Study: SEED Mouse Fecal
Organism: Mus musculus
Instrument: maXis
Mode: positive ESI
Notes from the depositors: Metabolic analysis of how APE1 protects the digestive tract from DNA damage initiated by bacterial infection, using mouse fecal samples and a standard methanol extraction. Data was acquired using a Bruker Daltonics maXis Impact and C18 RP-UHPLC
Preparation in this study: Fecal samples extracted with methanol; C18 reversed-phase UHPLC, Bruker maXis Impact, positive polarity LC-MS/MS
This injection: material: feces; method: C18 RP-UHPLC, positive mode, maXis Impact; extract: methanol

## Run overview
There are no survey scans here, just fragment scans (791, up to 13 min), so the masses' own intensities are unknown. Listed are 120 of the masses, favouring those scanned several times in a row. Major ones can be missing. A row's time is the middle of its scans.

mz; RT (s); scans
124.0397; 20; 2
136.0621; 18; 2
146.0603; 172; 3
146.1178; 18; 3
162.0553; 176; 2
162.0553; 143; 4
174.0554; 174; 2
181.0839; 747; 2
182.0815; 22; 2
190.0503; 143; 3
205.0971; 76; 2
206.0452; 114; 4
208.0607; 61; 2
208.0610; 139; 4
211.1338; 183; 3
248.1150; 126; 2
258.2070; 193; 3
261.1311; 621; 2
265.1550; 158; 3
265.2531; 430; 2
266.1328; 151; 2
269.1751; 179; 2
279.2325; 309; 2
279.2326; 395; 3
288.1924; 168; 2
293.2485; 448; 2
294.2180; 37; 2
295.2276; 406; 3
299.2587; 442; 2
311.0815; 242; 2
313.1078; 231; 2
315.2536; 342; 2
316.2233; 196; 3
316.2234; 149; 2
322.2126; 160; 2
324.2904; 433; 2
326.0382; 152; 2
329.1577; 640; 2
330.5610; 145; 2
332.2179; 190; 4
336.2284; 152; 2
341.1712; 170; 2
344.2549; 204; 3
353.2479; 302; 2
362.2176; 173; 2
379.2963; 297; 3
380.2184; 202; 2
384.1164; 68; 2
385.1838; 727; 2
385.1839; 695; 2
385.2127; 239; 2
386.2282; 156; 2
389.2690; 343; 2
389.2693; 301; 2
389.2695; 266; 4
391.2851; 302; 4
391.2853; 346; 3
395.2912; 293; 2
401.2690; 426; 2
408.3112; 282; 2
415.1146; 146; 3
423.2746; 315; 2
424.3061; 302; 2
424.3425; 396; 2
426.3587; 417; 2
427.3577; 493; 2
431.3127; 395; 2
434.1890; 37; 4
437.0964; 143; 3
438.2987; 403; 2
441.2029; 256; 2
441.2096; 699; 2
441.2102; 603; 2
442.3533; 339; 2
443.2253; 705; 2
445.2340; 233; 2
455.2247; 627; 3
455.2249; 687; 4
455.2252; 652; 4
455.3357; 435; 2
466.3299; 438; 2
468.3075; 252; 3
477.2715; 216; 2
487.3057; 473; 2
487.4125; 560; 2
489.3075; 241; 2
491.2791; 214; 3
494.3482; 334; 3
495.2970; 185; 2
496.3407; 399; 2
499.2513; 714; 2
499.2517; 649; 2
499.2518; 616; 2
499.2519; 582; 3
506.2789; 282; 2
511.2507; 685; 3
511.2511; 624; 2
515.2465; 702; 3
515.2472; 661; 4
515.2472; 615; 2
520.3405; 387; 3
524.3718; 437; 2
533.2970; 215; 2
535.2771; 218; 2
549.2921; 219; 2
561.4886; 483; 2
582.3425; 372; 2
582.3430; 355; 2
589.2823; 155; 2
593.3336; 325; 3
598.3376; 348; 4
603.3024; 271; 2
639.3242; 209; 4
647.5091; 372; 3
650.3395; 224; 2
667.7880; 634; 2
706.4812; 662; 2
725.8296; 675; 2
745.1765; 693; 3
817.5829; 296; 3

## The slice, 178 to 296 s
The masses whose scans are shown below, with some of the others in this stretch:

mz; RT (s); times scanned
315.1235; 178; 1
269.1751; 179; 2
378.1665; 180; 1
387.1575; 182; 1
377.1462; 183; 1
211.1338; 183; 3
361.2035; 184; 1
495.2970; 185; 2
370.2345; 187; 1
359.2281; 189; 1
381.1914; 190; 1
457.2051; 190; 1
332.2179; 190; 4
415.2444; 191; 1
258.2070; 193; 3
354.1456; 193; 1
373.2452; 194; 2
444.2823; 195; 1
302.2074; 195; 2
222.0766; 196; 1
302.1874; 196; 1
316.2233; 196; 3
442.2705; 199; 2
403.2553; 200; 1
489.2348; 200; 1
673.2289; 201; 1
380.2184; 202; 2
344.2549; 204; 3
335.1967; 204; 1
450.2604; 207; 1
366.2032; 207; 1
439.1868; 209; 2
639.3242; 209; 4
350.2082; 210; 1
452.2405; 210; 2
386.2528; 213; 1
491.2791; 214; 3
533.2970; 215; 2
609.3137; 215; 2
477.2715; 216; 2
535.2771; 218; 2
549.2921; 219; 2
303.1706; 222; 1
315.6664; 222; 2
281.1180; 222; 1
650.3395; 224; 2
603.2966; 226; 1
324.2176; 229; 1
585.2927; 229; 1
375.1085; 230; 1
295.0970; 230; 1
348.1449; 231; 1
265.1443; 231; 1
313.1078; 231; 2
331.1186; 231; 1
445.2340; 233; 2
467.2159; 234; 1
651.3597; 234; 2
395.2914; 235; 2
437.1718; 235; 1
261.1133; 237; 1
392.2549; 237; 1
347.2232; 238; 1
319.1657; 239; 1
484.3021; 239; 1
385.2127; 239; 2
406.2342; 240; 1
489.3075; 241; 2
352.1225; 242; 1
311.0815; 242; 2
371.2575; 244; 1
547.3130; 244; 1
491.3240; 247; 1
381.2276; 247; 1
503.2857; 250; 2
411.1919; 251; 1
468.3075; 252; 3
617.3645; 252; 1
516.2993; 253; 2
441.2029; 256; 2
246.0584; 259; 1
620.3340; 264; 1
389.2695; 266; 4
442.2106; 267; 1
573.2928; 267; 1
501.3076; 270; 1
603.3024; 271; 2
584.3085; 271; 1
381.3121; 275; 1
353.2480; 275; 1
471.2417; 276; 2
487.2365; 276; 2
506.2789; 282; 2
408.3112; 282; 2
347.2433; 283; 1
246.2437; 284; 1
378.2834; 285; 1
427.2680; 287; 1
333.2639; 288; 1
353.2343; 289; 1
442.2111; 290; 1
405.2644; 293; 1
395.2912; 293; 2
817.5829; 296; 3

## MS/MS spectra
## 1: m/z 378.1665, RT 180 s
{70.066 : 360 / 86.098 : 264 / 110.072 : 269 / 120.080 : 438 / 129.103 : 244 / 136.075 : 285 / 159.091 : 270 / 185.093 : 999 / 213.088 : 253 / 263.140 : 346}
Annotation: C18H24N3O6+; most likely C18H23N3O6 as [M+H]+. No structure assigned. Confidence 0.74.
Candidates for C18H23N3O6 [M+H]+, with the chance of each: Pro-Asp-Phe, O=C(O)CC(NC(=O)C1CCCN1)C(=O)NC(Cc1ccccc1)C(=O)O: 0.23; Asp-Pro-Phe, NC(CC(=O)O)C(=O)N1CCCC1C(=O)NC(Cc1ccccc1)C(=O)O: 0.07; none of these: 0.70
Assigned peaks: m/z 263.140 C14H19N2O3+; m/z 213.088 C9H13N2O4+; m/z 185.093 C8H13N2O3+; m/z 129.103 C6H13N2O+; m/z 110.072 C5H8N3+; m/z 70.066 C4H8N+

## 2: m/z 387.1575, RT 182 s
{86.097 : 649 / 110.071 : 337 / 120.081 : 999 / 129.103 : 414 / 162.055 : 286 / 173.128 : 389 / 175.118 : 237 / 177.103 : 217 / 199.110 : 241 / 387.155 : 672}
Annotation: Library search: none. Formula: undetermined. Small ions: 129.103 C6H13N2O+, 120.081 C8H10N+, 86.097 C5H12N+.

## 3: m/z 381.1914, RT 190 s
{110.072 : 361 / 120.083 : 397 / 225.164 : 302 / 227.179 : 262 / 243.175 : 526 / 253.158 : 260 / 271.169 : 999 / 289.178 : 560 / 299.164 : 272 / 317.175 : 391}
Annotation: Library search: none. Formula: undetermined. Mass differences fit CH2O2 + H2O to 317.175. Small ions: 110.072 C5H8N3+.

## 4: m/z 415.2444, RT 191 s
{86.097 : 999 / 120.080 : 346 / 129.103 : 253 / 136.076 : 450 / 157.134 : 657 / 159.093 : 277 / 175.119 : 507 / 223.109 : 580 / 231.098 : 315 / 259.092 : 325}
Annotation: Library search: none. Formula: undetermined. Small ions: 157.134 C8H17N2O+, 136.076 C8H10NO+, 129.103 C6H13N2O+, 86.097 C5H12N+.

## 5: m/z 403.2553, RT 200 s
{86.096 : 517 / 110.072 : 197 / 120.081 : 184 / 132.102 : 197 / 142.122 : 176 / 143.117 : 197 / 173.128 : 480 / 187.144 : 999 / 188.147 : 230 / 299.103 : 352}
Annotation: C18H35N4O6+; most likely C18H34N4O6 as [M+H]+. No structure assigned. A better scan would help confirm this. Confidence 0.81.
Assigned peaks: m/z 187.144 C9H19N2O2+; m/z 142.122 C8H16NO+; m/z 132.102 C6H14NO2+; m/z 120.081 C8H10N+; m/z 110.072 C5H8N3+; m/z 86.096 C5H12N+

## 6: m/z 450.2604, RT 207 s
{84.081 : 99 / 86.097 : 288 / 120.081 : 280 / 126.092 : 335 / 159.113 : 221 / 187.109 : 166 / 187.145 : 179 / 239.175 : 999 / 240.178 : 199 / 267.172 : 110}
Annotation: C23H36N3O6+; most likely C23H35N3O6 as [M+H]+. No structure assigned. Confidence 0.85.
Assigned peaks: m/z 267.172 C14H23N2O3+; m/z 239.175 C13H23N2O2+; m/z 187.145 C9H19N2O2+; m/z 187.109 C8H15N2O3+; m/z 159.113 C7H15N2O2+; m/z 126.092 C7H12NO+; m/z 120.081 C8H10N+; m/z 86.097 C5H12N+; m/z 84.081 C5H10N+

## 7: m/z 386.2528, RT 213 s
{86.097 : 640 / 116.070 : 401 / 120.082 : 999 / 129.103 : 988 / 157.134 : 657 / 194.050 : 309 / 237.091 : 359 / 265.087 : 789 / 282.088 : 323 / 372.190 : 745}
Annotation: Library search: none. Formula: undetermined. Small ions: 157.134 C8H17N2O+, 129.103 C6H13N2O+, 120.082 C8H10N+, 86.097 C5H12N+.

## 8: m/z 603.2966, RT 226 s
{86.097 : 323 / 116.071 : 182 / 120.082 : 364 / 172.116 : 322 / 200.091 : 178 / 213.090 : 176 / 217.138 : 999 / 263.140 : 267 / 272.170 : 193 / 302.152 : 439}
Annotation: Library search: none. Formula: undetermined. Small ions: 120.082 C8H10N+, 116.071 C5H10NO2+, 86.097 C5H12N+.

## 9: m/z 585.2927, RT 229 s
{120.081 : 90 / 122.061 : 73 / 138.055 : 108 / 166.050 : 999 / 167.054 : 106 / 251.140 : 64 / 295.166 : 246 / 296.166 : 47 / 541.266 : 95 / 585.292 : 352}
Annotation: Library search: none. Formula: undetermined. Small ions: 138.055 C7H8NO2+, 122.061 C7H8NO+, 120.081 C8H10N+.

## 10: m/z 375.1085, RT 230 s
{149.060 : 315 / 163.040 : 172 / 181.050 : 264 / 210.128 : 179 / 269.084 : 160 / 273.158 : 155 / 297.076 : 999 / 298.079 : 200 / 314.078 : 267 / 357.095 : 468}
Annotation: C19H19O8+; most likely C19H18O8 as [M+H]+. No structure assigned. Confidence 0.87.
Assigned peaks: m/z 314.078 C17H14O6+•; m/z 297.076 C17H13O5+ loss of C2H6O3; m/z 181.050 C9H9O4+; m/z 163.040 C9H7O3+; m/z 149.060 C9H9O2+

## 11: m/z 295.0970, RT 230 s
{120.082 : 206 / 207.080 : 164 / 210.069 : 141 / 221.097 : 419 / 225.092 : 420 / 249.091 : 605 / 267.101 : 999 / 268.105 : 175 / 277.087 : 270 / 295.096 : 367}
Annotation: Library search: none. Tentative formulas, best first: C18H15O4+, score 0.95. The first would be C18H14O4 as [M+H]+. Under C18H15O4+: fragments: 277.087 C18H13O3+, 267.101 C17H15O3+, 249.091 C17H13O2+, 225.092 C15H13O2+, 221.097 C16H13O+. Mass differences fit H2O to 277.087, CO to 267.101, CH2O2 to 249.091, C2H2O3 to 221.097.

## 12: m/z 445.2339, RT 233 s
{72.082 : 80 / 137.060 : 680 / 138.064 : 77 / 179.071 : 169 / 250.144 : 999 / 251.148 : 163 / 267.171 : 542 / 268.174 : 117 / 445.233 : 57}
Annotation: Tentatively JBIR-94, COc1cc(CCC(=O)NCCCCNC(=O)CCc2ccc(O)c(OC)c2)ccc1O (C24H32N2O6, [M+H]+). Confidence 0.69. Likely class: Phenols.
Candidates for C24H32N2O6 [M+H]+, with the chance of each: JBIR-94, COc1cc(CCC(=O)NCCCCNC(=O)CCc2ccc(O)c(OC)c2)ccc1O: 0.69; none of these: 0.31
Assigned peaks: m/z 445.233 C24H33N2O6+ precursor; m/z 267.171 C14H23N2O3+; m/z 250.144 C14H20NO3+; m/z 179.071 C10H11O3+; m/z 137.060 C8H9O2+; m/z 72.082 C4H10N+

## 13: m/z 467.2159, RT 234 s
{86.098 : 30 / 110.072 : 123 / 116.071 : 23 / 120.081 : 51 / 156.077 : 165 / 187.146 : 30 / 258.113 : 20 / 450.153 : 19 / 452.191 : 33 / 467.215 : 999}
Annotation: Comes out with scan 12, and together they fit one molecule, C24H32N2O6, as [M+H]+ there and [M+Na]+ here. Tentatively JBIR-94, COc1cc(CCC(=O)NCCCCNC(=O)CCc2ccc(O)c(OC)c2)ccc1O (C24H32N2O6, [M+Na]+). Confidence 0.56. Likely class: Phenols. This ion alone may not settle the call.
Assigned peaks: m/z 467.215 C24H32N2NaO6+ precursor; m/z 258.113 C15H16NO3+; m/z 120.081 C8H10N+; m/z 116.071 C5H10NO2+; m/z 86.098 C5H12N+

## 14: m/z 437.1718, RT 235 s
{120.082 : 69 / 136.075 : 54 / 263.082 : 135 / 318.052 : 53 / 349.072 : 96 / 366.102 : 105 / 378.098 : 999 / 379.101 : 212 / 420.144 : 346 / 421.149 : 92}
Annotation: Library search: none. Formula: undetermined. Mass differences fit C3H9N to 378.098. Small ions: 120.082 C8H10N+.

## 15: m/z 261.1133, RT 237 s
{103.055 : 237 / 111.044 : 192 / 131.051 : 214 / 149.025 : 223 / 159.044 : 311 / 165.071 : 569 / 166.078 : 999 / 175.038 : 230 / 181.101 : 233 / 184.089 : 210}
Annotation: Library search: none. Formula: undetermined. Small ions: 103.055 C8H7+.

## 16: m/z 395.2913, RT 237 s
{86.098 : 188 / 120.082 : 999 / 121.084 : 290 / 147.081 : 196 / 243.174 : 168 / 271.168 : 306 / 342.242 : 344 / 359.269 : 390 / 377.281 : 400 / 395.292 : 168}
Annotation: C22H39N2O4+; most likely C22H38N2O4 as [M+H]+. No structure assigned.

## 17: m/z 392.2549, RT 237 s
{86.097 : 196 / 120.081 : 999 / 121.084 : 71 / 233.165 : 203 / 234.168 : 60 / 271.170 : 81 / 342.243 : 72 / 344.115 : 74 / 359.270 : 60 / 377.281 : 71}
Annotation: Tentatively Phe-Ile-Leu, CCC(C)C(NC(=O)C(N)Cc1ccccc1)C(=O)NC(CC(C)C)C(=O)O or a related isomer (C21H33N3O4, [M+H]+). Confidence 0.51.
Assigned peaks: m/z 271.170 C18H23O2+; m/z 233.165 C14H21N2O+; m/z 120.081 C8H10N+; m/z 86.097 C5H12N+

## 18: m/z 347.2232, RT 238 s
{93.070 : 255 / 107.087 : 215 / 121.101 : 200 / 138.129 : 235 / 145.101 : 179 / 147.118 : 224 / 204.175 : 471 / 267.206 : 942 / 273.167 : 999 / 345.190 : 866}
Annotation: Tentative composition C21H31O4+. A better scan would help confirm this. Some main peaks are unassigned, so the spectrum may be mixed.

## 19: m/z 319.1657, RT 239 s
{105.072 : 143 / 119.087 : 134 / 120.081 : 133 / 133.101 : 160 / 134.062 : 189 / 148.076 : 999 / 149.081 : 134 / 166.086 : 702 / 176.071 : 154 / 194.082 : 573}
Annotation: C17H23N2O4+; most likely C17H22N2O4 as [M+H]+. No structure assigned. Confidence 0.89.
Assigned peaks: m/z 194.082 C10H12NO3+; m/z 176.071 C10H10NO2+; m/z 166.086 C9H12NO2+; m/z 148.076 C9H10NO+; m/z 133.101 C10H13+; m/z 120.081 C8H10N+

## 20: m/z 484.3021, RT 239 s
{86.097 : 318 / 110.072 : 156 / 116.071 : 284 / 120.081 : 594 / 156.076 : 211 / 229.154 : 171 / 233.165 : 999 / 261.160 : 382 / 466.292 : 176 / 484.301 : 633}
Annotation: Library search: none. Formula: undetermined. Mass differences fit H2O to 466.292. Small ions: 120.081 C8H10N+, 116.071 C5H10NO2+, 110.072 C5H8N3+, 86.097 C5H12N+.

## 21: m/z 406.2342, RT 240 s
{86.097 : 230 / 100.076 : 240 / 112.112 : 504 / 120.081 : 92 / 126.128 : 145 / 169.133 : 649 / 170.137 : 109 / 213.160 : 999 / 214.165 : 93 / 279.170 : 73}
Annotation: Tentative composition C21H32N3O5+. Confidence 0.71.
Assigned peaks: m/z 213.160 C11H21N2O2+; m/z 169.133 C9H17N2O+; m/z 126.128 C8H16N+; m/z 120.081 C8H10N+; m/z 112.112 C7H14N+; m/z 100.076 C5H10NO+; m/z 86.097 C5H12N+

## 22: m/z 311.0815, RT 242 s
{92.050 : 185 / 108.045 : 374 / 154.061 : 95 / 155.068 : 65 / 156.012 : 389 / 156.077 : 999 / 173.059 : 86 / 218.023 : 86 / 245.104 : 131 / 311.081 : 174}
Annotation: Likely Sulfadimethoxine, COc1cc(NS(=O)(=O)c2ccc(N)cc2)nc(OC)n1 (C12H14N4O4S, [M+H]+). Confidence 0.79. Likely class: Benzene and substituted derivatives.
Candidates for C12H14N4O4S [M+H]+, with the chance of each: Sulfadimethoxine, COc1cc(NS(=O)(=O)c2ccc(N)cc2)nc(OC)n1: 0.79; sulphamoprine, COc1cc(OC)nc(NS(=O)(=O)c2ccc(N)cc2)n1: 0.09; Sulfadoxine, COc1ncnc(NS(=O)(=O)c2ccc(N)cc2)c1OC: 0.05; none of these: 0.07
Assigned peaks: m/z 311.081 C12H15N4O4S+ precursor; m/z 245.104 C12H13N4O2+ loss of H2O2S; m/z 218.023 C6H8N3O4S+ loss of C6H7N; m/z 156.077 C6H10N3O2+; m/z 156.012 C6H6NO2S+; m/z 154.061 C6H8N3O2+; m/z 108.045 C6H6NO+; m/z 92.050 C6H6N+

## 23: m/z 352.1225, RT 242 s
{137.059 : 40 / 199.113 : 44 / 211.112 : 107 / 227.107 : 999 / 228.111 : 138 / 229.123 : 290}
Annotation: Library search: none. Tentative formulas, best first: C17H20ClFN3O2+, score 0.21.

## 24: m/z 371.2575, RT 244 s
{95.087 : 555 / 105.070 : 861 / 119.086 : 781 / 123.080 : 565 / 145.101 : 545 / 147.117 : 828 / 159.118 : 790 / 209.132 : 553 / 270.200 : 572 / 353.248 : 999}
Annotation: Tentative composition C24H35O3+. Confidence 0.55.
Assigned peaks: m/z 353.248 C24H33O2+ loss of H2O; m/z 159.118 C12H15+; m/z 147.117 C11H15+; m/z 145.101 C11H13+; m/z 119.086 C9H11+; m/z 105.070 C8H9+; m/z 95.087 C7H11+

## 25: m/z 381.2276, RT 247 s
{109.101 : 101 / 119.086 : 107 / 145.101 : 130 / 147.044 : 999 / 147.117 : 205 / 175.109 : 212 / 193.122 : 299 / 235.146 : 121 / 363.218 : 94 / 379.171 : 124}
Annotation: Tentative composition C21H33O6+. Confidence 0.81.
Assigned peaks: m/z 363.218 C21H31O5+ loss of H2O; m/z 147.117 C11H15+; m/z 147.044 C9H7O2+; m/z 145.101 C11H13+; m/z 119.086 C9H11+; m/z 109.101 C8H13+

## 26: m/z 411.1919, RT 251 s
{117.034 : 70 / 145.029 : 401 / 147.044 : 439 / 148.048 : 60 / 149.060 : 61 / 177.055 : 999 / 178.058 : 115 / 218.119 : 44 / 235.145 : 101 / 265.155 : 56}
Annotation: Likely COc1cc(C=CC(=O)NCCCCNC(=O)C=Cc2ccc(O)cc2)ccc1O (C23H26N2O5, [M+H]+). Confidence 0.72. Likely class: Cinnamic acids and derivatives.
Candidates for C23H26N2O5 [M+H]+, with the chance of each: COc1cc(C=CC(=O)NCCCCNC(=O)C=Cc2ccc(O)cc2)ccc1O: 0.72; Coumaroyl feruloylputrescine, COc1cc(C=CC(=O)N(CCCCN)C(=O)C=Cc2ccc(O)cc2)ccc1O: 0.04; none of these: 0.24
Assigned peaks: m/z 265.155 C14H21N2O3+; m/z 235.145 C13H19N2O2+; m/z 218.119 C13H16NO2+; m/z 177.055 C10H9O3+ feruloyl acylium; m/z 149.060 C9H9O2+; m/z 147.044 C9H7O2+ coumaroyl acylium; m/z 145.029 C9H5O2+; m/z 117.034 C8H5O+

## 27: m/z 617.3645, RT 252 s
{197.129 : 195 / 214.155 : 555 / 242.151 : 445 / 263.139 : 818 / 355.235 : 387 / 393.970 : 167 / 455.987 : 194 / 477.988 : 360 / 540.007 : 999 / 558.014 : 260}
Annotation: C31H49N6O7+; most likely C31H48N6O7 as [M+H]+. No structure assigned. Confidence 0.95. Likely class: Polypeptides.
Assigned peaks: m/z 355.235 C17H31N4O4+; m/z 263.139 C14H19N2O3+; m/z 242.151 C11H20N3O3+; m/z 214.155 C10H20N3O2+; m/z 197.129 C10H17N2O2+

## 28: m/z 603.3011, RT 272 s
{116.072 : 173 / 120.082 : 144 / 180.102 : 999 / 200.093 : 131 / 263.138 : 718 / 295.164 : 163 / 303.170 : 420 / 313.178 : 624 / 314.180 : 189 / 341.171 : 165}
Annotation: Tentative composition C30H43N4O9+. Confidence 0.53.
Assigned peaks: m/z 341.171 C16H25N2O6+; m/z 313.178 C15H25N2O5+; m/z 200.093 C9H14NO4+; m/z 180.102 C10H14NO2+; m/z 120.082 C8H10N+; m/z 116.072 C5H10NO2+

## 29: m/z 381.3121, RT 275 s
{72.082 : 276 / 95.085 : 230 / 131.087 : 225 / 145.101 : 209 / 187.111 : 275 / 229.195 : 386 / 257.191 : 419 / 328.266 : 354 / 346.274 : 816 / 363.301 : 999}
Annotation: C22H41N2O3+; most likely C22H40N2O3 as [M+H]+. No structure assigned. A better scan would help confirm this. Confidence 0.83.
Assigned peaks: m/z 363.301 C22H39N2O2+ loss of H2O; m/z 346.274 C22H36NO2+ loss of H2O + NH3; m/z 328.266 C22H34NO+ loss of 2 H2O + NH3; m/z 187.111 C13H15O+; m/z 145.101 C11H13+; m/z 131.087 C10H11+; m/z 95.085 C7H11+; m/z 72.082 C4H10N+

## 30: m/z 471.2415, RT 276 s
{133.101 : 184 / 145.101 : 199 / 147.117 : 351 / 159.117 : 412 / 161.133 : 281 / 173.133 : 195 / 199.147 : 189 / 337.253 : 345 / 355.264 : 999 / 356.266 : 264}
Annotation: Tentative composition C24H39O7S+. Confidence 0.74. Likely class: Steroids and steroid derivatives.
Assigned peaks: m/z 173.133 C13H17+; m/z 161.133 C12H17+; m/z 159.117 C12H15+; m/z 147.117 C11H15+; m/z 145.101 C11H13+; m/z 133.101 C10H13+

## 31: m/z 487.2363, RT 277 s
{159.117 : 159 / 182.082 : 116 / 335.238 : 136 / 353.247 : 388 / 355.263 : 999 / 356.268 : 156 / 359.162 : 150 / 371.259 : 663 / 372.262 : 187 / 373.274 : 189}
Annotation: Tentative composition C24H39O8S+. A better scan would help confirm this.

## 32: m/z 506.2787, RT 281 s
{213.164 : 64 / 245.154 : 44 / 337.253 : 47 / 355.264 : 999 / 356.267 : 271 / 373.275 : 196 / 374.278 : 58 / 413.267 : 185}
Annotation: Tentative composition C24H44NO8S+. This ion alone may not settle the call.

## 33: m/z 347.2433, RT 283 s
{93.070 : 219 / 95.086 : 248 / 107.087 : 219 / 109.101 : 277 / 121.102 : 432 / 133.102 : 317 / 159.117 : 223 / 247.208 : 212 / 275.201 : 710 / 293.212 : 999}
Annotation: C18H35O6+; most likely C18H34O6 as [M+H]+. No structure assigned. Confidence 0.98. Likely class: Fatty Acyls.
Assigned peaks: m/z 293.212 C18H29O3+ loss of 3 H2O; m/z 275.201 C18H27O2+; m/z 159.117 C12H15+; m/z 133.102 C10H13+; m/z 121.102 C9H13+; m/z 109.101 C8H13+; m/z 107.087 C8H11+; m/z 95.086 C7H11+; m/z 93.070 C7H9+

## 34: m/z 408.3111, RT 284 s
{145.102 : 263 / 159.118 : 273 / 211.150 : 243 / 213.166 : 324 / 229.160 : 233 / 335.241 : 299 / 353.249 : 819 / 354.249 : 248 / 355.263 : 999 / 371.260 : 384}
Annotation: Ion formula C24H42NO4+; adduct and structure open. A better scan would help confirm this.

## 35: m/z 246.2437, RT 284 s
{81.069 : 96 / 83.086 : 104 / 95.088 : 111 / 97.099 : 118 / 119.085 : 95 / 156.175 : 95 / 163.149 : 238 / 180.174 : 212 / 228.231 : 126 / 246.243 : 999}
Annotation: Tentative composition C14H32NO2+. A better scan would help confirm this.

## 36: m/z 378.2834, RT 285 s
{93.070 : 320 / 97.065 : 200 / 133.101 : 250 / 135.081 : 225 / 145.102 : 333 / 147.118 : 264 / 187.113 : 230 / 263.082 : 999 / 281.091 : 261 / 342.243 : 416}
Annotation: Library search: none. Formula: undetermined. Small ions: 147.118 C11H15+, 145.102 C11H13+, 135.081 C9H11O+, 93.070 C7H9+.

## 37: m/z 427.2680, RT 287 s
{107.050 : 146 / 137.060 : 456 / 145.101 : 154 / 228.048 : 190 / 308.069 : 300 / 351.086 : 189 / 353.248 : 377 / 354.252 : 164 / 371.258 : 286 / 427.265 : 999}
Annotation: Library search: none. Formula: undetermined. Small ions: 107.050 C7H7O+.

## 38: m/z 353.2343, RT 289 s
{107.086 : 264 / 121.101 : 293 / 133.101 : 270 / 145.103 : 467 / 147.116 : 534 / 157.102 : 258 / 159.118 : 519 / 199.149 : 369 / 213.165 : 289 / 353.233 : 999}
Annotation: Tentative composition C20H33O5+. A better scan would help confirm this. Confidence 0.89.
Assigned peaks: m/z 353.233 C20H33O5+ precursor; m/z 159.118 C12H15+; m/z 157.102 C12H13+; m/z 147.116 C11H15+; m/z 133.101 C10H13+; m/z 121.101 C9H13+; m/z 107.086 C8H11+

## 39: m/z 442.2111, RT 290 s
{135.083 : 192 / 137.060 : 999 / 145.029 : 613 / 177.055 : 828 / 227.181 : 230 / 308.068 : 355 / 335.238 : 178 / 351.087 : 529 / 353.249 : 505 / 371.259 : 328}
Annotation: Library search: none. Formula: undetermined. Small ions: 137.060 C8H9O2+.

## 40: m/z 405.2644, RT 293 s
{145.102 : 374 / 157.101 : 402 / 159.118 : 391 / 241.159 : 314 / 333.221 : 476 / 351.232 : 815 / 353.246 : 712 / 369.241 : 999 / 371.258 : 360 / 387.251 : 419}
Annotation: C24H37O5+; most likely C24H36O5 as [M+H]+. No structure assigned.

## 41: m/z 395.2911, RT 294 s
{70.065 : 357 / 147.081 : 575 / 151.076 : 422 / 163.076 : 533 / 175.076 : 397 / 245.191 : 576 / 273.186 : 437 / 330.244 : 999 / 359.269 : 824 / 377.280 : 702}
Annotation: C22H39N2O4+; most likely C22H38N2O4 as [M+H]+. No structure assigned. A better scan would help confirm this. Confidence 0.71.
Assigned peaks: m/z 377.280 C22H37N2O3+ loss of H2O; m/z 330.244 C21H32NO2+; m/z 245.191 C17H25O+; m/z 175.076 C11H11O2+; m/z 163.076 C10H11O2+; m/z 151.076 C9H11O2+; m/z 147.081 C10H11O+; m/z 70.065 C4H8N+

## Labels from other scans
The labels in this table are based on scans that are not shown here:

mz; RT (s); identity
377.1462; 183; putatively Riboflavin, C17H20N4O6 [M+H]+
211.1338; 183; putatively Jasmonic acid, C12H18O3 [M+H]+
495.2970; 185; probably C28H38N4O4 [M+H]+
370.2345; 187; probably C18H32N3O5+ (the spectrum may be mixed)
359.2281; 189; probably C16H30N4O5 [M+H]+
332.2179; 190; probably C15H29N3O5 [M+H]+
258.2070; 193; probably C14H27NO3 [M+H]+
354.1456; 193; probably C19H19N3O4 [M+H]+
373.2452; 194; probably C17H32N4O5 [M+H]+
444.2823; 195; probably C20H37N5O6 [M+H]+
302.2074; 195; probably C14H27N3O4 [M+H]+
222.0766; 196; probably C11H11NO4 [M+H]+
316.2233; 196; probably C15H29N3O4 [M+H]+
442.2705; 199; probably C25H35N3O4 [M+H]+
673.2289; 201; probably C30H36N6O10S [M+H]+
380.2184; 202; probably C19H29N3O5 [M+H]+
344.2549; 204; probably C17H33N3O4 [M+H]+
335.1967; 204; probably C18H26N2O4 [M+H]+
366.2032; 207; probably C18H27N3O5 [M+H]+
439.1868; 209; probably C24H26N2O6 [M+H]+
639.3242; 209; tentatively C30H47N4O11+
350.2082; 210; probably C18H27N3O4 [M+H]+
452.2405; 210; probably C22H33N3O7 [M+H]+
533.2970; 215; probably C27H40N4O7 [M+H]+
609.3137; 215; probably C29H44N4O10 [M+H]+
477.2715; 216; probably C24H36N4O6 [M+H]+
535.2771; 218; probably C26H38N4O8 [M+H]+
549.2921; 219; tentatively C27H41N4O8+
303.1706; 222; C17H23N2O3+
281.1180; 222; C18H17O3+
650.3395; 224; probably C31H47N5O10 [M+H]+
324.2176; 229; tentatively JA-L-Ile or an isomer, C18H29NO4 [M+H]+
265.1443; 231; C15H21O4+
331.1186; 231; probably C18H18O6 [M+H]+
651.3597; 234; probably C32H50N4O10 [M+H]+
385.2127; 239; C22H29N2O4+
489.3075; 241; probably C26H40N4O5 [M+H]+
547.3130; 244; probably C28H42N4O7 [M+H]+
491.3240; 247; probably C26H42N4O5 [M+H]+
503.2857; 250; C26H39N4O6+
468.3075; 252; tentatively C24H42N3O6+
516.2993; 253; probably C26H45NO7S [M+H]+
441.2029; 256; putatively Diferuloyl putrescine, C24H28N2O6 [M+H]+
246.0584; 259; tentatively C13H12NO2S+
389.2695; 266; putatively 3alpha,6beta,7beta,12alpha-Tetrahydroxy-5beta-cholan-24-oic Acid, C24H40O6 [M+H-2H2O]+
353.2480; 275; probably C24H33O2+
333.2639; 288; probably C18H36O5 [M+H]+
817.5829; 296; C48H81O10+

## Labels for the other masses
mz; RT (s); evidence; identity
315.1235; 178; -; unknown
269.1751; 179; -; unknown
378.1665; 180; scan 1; probably C18H23N3O6 [M+H]+
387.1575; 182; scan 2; unknown
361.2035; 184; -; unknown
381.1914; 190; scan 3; unknown
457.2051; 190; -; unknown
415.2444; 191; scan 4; unknown
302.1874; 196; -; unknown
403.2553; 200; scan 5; probably C18H34N4O6 [M+H]+
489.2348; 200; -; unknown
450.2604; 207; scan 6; probably C23H35N3O6 [M+H]+
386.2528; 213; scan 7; unknown
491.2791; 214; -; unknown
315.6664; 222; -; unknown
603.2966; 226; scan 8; unknown
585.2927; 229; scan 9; unknown
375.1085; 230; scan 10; probably C19H18O8 [M+H]+
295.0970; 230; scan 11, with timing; probably [M+H-2H2O]+ of the molecule that gives 331.1186 (C18H18O6)
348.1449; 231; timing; probably [M+NH4]+ of the molecule that gives 331.1186 (C18H18O6)
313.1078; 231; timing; probably [M+H-H2O]+ of the molecule that gives 331.1186 (C18H18O6)
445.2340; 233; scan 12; tentatively JBIR-94, C24H32N2O6 [M+H]+
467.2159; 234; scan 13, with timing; probably [M+Na]+ of the molecule that gives 445.2340 (tentatively JBIR-94)
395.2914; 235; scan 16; probably C22H38N2O4 [M+H]+
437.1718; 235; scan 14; unknown
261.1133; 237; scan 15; unknown
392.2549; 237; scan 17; tentatively Phe-Ile-Leu or an isomer, C21H33N3O4 [M+H]+
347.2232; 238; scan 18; tentatively C21H31O4+ (the spectrum may be mixed)
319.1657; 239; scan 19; probably C17H22N2O4 [M+H]+
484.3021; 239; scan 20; unknown
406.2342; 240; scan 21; tentatively C21H32N3O5+
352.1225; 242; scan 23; unknown
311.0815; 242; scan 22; likely Sulfadimethoxine, C12H14N4O4S [M+H]+, often an added standard
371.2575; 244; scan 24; tentatively C24H35O3+
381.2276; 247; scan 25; tentatively C21H33O6+
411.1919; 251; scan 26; likely COc1cc(C=CC(=O)NCCCCNC(=O)C=Cc2ccc(O)cc2)ccc1O, C23H26N2O5 [M+H]+
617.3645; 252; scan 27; probably C31H48N6O7 [M+H]+
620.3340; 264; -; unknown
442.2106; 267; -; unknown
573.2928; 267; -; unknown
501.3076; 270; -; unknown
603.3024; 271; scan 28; tentatively C30H43N4O9+
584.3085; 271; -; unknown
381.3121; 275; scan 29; probably C22H40N2O3 [M+H]+
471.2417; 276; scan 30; tentatively C24H39O7S+
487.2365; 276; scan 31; tentatively C24H39O8S+
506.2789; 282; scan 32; tentatively C24H44NO8S+
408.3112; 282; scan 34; probably C24H42NO4+
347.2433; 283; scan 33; probably C18H34O6 [M+H]+
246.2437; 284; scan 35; tentatively C14H32NO2+
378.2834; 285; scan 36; unknown
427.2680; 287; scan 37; unknown
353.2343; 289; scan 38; tentatively C20H33O5+
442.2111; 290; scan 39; unknown
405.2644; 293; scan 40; probably C24H36O5 [M+H]+
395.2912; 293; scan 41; probably C22H38N2O4 [M+H]+

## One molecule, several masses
- At 231 s, 4 masses probably come from one molecule, C18H18O6: 331.1186 [M+H]+, 348.1449 [M+NH4]+, 313.1078 [M+H-H2O]+ and 295.0970 [M+H-2H2O]+.
- At 233 s, 2 masses probably come from one molecule, tentatively JBIR-94 (C24H32N2O6): 445.2340 [M+H]+ and 467.2159 [M+Na]+.